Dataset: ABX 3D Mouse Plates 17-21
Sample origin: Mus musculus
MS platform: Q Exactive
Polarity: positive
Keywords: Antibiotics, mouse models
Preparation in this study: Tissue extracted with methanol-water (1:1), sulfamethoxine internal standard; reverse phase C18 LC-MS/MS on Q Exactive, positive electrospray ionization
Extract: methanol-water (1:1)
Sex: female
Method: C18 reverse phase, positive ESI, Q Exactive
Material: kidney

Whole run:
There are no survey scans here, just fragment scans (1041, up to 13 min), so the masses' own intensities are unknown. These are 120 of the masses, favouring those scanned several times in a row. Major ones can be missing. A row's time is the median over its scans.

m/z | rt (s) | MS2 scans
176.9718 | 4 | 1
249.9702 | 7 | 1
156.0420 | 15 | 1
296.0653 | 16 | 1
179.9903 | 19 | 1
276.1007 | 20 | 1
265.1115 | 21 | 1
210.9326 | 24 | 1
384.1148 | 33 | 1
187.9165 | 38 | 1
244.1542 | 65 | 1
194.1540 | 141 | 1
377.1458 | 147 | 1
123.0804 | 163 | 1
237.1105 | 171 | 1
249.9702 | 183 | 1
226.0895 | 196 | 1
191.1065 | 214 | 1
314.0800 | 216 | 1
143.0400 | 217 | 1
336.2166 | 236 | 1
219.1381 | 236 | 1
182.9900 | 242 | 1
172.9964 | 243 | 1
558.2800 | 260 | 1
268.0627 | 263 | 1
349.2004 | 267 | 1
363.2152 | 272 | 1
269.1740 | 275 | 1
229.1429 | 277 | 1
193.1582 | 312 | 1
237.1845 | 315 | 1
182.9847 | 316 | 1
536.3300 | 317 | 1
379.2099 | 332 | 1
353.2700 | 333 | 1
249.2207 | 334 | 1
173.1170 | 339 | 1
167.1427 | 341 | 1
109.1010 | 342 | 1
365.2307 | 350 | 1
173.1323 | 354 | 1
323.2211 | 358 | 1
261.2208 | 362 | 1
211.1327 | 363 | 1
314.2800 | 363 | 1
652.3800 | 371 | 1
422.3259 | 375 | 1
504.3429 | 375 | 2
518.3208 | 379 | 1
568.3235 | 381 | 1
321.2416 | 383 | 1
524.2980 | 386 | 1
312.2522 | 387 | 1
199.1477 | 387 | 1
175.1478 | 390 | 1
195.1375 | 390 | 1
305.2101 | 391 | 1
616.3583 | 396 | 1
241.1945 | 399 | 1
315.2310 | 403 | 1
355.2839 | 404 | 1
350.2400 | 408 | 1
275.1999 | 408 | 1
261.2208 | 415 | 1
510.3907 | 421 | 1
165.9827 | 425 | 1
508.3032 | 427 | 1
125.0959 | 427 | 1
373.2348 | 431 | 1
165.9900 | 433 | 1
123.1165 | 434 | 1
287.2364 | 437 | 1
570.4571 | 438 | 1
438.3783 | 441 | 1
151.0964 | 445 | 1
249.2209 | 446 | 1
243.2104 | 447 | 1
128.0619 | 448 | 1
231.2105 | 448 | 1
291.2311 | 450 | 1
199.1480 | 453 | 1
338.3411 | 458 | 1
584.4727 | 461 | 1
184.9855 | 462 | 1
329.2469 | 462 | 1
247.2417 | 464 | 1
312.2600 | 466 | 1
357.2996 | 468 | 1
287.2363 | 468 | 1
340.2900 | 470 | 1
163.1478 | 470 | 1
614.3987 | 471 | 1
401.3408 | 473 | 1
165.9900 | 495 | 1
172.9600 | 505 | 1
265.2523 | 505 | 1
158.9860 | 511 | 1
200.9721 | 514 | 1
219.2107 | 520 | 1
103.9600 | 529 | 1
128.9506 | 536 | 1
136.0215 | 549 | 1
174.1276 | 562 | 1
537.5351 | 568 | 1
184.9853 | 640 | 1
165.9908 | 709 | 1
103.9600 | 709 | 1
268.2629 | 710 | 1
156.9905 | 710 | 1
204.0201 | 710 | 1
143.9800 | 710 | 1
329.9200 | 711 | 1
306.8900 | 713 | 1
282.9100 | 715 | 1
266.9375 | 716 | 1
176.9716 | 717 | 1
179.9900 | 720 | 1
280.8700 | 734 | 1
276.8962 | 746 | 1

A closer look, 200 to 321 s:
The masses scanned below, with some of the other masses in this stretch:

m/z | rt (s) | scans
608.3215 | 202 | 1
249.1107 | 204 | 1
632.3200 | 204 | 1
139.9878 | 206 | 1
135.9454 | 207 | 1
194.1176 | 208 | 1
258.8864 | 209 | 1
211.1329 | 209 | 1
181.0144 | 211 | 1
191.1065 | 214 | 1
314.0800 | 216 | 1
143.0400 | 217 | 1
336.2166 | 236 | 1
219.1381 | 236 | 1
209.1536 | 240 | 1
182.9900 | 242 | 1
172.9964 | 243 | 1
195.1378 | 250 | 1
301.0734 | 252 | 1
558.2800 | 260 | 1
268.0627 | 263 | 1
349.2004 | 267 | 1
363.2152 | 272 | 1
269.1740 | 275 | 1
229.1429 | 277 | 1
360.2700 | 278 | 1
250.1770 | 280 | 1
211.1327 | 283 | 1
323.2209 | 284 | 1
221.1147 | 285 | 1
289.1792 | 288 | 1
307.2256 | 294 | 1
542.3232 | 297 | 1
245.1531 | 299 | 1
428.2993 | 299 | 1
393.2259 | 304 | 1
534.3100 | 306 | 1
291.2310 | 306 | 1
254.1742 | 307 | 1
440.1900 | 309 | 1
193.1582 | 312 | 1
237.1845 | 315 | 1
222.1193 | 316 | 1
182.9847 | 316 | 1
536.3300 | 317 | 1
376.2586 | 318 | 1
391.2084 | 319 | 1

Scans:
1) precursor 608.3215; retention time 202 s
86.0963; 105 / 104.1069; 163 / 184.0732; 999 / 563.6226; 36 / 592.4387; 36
Small ions: 104.1069 C5H14NO+, 86.0963 C5H12N+. Formula candidates: C35H46NO8+ 0.37.

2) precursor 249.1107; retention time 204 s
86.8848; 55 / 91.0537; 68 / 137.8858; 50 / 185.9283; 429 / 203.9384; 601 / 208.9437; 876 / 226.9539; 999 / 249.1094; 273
Reads as inorganic or metal-containing ion.

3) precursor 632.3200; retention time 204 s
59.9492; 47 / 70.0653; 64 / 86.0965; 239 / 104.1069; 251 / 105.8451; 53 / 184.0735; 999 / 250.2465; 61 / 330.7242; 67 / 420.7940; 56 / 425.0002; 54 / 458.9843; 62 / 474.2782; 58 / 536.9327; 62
Small ions: 104.1069 C5H14NO+, 86.0965 C5H12N+, 70.0653 C4H8N+. Formula candidates: C37H46NO8+ 0.29.

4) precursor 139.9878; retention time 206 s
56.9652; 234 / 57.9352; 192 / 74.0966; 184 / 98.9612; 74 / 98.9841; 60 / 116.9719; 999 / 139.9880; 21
Reads as inorganic or metal-containing ion.

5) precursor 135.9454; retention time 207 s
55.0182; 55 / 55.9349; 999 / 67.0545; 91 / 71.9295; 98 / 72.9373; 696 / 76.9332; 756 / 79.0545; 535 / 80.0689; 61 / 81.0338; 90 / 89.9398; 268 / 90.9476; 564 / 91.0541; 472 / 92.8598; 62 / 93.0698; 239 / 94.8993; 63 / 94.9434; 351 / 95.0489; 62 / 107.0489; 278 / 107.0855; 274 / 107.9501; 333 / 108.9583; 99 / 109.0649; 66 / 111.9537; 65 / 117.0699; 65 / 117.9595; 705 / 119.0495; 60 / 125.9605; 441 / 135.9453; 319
Reads as inorganic or metal-containing ion.

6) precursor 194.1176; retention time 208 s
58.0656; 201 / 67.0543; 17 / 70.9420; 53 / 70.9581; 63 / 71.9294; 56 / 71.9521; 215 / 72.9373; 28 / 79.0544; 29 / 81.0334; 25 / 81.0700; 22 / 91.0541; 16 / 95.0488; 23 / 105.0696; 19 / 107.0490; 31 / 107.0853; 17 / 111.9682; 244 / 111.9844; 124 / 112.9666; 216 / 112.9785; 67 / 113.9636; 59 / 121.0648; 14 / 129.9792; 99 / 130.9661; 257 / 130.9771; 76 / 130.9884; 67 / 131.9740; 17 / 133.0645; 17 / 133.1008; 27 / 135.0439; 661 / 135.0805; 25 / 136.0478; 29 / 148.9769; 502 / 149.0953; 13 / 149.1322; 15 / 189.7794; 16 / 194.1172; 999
[M]+ of C11H16NO2; best candidate, uncertain: (4-carboxyphenyl)methyl-trimethylazanium, C[N+](C)(C)Cc1ccc(C(=O)O)cc1.

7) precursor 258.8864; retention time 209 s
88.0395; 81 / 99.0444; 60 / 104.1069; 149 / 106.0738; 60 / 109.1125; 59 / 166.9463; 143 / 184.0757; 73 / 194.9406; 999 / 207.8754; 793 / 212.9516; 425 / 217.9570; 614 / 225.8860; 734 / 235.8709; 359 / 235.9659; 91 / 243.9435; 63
Reads as inorganic or metal-containing ion.

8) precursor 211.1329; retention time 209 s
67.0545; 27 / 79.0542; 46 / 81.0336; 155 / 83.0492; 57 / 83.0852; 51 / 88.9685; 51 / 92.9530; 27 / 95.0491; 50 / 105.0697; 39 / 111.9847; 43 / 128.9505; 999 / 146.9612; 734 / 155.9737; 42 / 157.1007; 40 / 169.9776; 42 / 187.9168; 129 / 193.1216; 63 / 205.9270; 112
Best ion formula, uncertain: C12H19O3+. Some main peaks are unassigned, so the spectrum may be mixed.

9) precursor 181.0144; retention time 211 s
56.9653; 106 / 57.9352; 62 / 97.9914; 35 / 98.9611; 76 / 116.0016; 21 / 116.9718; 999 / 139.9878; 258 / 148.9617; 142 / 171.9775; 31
Reads as inorganic or metal-containing ion.

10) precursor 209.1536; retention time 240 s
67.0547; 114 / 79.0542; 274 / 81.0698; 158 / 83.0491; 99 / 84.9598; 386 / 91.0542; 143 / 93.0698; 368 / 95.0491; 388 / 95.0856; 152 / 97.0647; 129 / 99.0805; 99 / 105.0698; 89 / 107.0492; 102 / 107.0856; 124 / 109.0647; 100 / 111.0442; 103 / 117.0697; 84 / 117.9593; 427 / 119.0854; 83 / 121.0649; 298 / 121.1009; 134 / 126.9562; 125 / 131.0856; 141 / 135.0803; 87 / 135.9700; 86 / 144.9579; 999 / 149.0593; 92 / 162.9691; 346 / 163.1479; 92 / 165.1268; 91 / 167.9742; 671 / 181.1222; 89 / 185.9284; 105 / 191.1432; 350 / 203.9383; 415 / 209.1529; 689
Composition C13H21O2+; not identified further. A better scan would help confirm this.

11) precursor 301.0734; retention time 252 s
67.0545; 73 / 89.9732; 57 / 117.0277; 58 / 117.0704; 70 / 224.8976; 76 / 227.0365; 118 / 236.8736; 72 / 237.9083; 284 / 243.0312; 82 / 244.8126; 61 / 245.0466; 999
Small ions: 67.0545 C5H7+. Formula candidates: C16H14ClN2O2+ 0.27.

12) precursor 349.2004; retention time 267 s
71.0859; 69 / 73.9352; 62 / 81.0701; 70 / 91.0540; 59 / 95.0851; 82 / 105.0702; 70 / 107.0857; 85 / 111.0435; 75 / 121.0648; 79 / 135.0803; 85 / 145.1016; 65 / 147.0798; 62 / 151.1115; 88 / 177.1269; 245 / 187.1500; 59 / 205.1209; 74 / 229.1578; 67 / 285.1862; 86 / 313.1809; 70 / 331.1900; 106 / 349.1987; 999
Composition C20H29O5+; not identified further.
Assigned peaks: 349.1987: C20H29O5+ precursor | 331.1900: C20H27O4+ loss of H2O | 229.1578: C16H21O+ loss of C4H8O4 | 177.1269: C12H17O+ loss of C8H12O4 | 151.1115: C10H15O+ loss of C10H14O4 | 147.0798: C10H11O+ | 145.1016: C11H13+ | 135.0803: C9H11O+ | 121.0648: C8H9O+ | 111.0435: C6H7O2+ | 107.0857: C8H11+ | 105.0702: C8H9+ | 95.0851: C7H11+ | 91.0540: C7H7+ | 81.0701: C6H9+ | 71.0859: C5H11+

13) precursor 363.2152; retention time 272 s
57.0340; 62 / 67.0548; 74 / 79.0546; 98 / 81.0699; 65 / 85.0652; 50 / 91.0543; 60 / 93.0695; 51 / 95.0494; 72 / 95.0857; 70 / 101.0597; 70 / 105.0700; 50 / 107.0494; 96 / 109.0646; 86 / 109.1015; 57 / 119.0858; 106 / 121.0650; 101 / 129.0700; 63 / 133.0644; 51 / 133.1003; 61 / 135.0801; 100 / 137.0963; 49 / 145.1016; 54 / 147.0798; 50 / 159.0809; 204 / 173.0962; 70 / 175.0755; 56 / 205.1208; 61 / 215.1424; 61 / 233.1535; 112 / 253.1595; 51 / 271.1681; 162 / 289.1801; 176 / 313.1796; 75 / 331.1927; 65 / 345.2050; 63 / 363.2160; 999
Best ion formula, uncertain: C21H31O5+.
Assigned peaks: 363.2160: C21H31O5+ precursor | 345.2050: C21H29O4+ loss of H2O | 313.1796: C20H25O3+ | 289.1801: C18H25O3+ loss of C3H6O2 | 271.1681: C18H23O2+ loss of C3H8O3 | 233.1535: C15H21O2+ loss of C6H10O3 | 215.1424: C15H19O+ loss of C6H12O4 | 175.0755: C11H11O2+ loss of C10H20O3 | 173.0962: C12H13O+ loss of C9H18O4 | 159.0809: C11H11O+ | 147.0798: C10H11O+ | 145.1016: C11H13+ | 137.0963: C9H13O+ | 135.0801: C9H11O+ | 133.1003: C10H13+ | 133.0644: C9H9O+ | 129.0700: C10H9+ | 121.0650: C8H9O+ | 119.0858: C9H11+ | 109.1015: C8H13+ | 109.0646: C7H9O+ | 107.0494: C7H7O+ | 105.0700: C8H9+ | 101.0597: C5H9O2+ | 95.0857: C7H11+ | 95.0494: C6H7O+ | 93.0695: C7H9+ | 91.0543: C7H7+ | 85.0652: C5H9O+ | 81.0699: C6H9+ | 79.0546: C6H7+ | 67.0548: C5H7+ | 57.0340: C3H5O+

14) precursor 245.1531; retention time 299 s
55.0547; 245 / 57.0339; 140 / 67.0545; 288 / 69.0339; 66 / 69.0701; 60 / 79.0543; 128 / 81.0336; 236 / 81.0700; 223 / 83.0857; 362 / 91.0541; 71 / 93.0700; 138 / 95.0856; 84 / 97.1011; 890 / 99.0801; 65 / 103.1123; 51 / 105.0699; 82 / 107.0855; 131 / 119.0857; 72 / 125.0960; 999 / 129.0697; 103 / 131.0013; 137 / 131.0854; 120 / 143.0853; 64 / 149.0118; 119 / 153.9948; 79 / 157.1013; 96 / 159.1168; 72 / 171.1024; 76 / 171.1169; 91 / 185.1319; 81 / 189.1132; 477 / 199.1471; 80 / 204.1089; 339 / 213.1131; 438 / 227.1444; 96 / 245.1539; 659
Composition C16H21O2+; not identified further.
Assigned peaks: 245.1539: C16H21O2+ precursor | 199.1471: C15H19+ loss of CH2O2 | 185.1319: C14H17+ loss of C2H4O2 | 171.1169: C13H15+ loss of C3H6O2 | 159.1168: C12H15+ loss of C4H6O2 | 157.1013: C12H13+ loss of C4H8O2 | 143.0853: C11H11+ loss of C5H10O2 | 131.0854: C10H11+ loss of C6H10O2 | 129.0697: C10H9+ loss of C6H12O2 | 125.0960: C8H13O+ loss of C8H8O | 119.0857: C9H11+ loss of C7H10O2 | 107.0855: C8H11+ loss of C8H10O2 | 105.0699: C8H9+ loss of C8H12O2 | 103.1123: C6H15O+ loss of C10H6O | 99.0801: C6H11O+ loss of C10H10O | 97.1011: C7H13+ loss of C9H8O2 | 95.0856: C7H11+ loss of C9H10O2 | 93.0700: C7H9+ loss of C9H12O2 | 91.0541: C7H7+ loss of C9H14O2 | 83.0857: C6H11+ loss of C10H10O2 | 81.0700: C6H9+ loss of C10H12O2 | 81.0336: C5H5O+ loss of C11H16O | 79.0543: C6H7+ loss of C10H14O2 | 69.0701: C5H9+ loss of C11H12O2 | 69.0339: C4H5O+ loss of C12H16O | 67.0545: C5H7+ loss of C11H14O2 | 57.0339: C3H5O+ loss of C13H16O | 55.0547: C4H7+ loss of C12H14O2

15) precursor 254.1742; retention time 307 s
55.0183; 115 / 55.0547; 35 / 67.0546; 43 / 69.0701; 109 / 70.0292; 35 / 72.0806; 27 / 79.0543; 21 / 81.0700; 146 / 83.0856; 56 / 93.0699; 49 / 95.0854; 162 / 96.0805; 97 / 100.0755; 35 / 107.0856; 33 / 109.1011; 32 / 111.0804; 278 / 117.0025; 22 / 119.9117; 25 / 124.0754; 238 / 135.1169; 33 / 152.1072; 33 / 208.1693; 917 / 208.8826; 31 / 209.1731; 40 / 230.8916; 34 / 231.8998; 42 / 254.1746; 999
Composition C14H24NO3+; not identified further.
Assigned peaks: 254.1746: C14H24NO3+ precursor | 208.1693: C13H22NO+ loss of CH2O2 | 124.0754: C7H10NO+ loss of C7H14O2 | 111.0804: C7H11O+ loss of C7H13NO2 | 96.0805: C6H10N+ loss of C8H14O3 | 95.0854: C7H11+ loss of C7H13NO3 | 93.0699: C7H9+ loss of C7H15NO3 | 83.0856: C6H11+ loss of C8H13NO3 | 81.0700: C6H9+ loss of C8H15NO3 | 69.0701: C5H9+ loss of C9H15NO3 | 67.0546: C5H7+ loss of C9H17NO3 | 55.0183: C3H3O+ loss of C11H21NO2

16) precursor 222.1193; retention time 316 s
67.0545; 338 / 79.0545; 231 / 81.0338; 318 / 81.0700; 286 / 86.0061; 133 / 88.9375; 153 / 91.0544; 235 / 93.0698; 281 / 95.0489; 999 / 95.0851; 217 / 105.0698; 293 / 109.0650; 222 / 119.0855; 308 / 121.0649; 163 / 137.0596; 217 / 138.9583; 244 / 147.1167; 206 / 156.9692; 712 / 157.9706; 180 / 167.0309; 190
Small ions: 147.1167 C11H15+, 95.0851 C7H11+, 95.0489 C6H7O+, 93.0698 C7H9+.

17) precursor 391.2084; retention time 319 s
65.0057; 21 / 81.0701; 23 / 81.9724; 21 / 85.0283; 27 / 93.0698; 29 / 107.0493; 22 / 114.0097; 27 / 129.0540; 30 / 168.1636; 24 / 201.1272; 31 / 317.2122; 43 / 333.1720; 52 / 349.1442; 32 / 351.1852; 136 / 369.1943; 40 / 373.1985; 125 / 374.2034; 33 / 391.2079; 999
C20H32NaO6+; most likely C20H32O6 as [M+Na]+. No structure assigned.

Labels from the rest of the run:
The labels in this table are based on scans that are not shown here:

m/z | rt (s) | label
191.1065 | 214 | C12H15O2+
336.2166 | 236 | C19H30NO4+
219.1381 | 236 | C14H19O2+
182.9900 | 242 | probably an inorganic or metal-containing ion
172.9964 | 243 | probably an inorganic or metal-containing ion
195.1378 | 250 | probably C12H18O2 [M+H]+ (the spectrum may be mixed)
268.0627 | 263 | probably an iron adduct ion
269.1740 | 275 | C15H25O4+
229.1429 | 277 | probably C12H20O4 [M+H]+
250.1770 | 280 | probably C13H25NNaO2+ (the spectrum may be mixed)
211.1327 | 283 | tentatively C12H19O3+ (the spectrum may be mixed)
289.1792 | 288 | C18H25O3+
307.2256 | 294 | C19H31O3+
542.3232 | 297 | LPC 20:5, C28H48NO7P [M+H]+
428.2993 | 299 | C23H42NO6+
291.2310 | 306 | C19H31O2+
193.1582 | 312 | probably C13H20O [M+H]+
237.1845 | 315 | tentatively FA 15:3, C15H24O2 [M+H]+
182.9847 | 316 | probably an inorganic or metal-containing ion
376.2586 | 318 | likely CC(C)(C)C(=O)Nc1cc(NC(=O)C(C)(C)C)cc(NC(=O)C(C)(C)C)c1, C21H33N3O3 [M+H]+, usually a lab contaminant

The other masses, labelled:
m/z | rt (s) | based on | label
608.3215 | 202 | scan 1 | unlabelled
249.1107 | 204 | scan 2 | probably an inorganic or metal-containing ion
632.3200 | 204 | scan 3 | unlabelled
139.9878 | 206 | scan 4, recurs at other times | probably an inorganic or metal-containing ion (perhaps background, or a peak's tail)
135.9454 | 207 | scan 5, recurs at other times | probably an inorganic or metal-containing ion (perhaps background, or a peak's tail)
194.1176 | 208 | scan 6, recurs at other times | tentatively (4-carboxyphenyl)methyl-trimethylazanium, C11H16NO2 [M]+, usually a lab contaminant (perhaps background, or a peak's tail)
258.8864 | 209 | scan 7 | probably an inorganic or metal-containing ion
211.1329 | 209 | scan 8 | tentatively C12H19O3+ (the spectrum may be mixed)
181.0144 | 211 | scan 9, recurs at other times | probably an inorganic or metal-containing ion (perhaps background, or a peak's tail)
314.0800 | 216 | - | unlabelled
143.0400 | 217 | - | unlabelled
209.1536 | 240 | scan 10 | probably C13H21O2+
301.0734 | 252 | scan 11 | unlabelled
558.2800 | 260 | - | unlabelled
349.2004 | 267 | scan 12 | C20H29O5+
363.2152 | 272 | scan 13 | tentatively C21H31O5+
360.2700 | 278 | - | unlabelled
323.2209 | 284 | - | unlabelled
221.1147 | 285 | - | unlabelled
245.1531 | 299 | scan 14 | C16H21O2+
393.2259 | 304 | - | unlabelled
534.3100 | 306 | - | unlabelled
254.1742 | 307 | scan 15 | C14H24NO3+
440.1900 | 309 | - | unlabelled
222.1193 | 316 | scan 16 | unlabelled
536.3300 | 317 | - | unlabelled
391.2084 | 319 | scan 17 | probably C20H32O6 [M+Na]+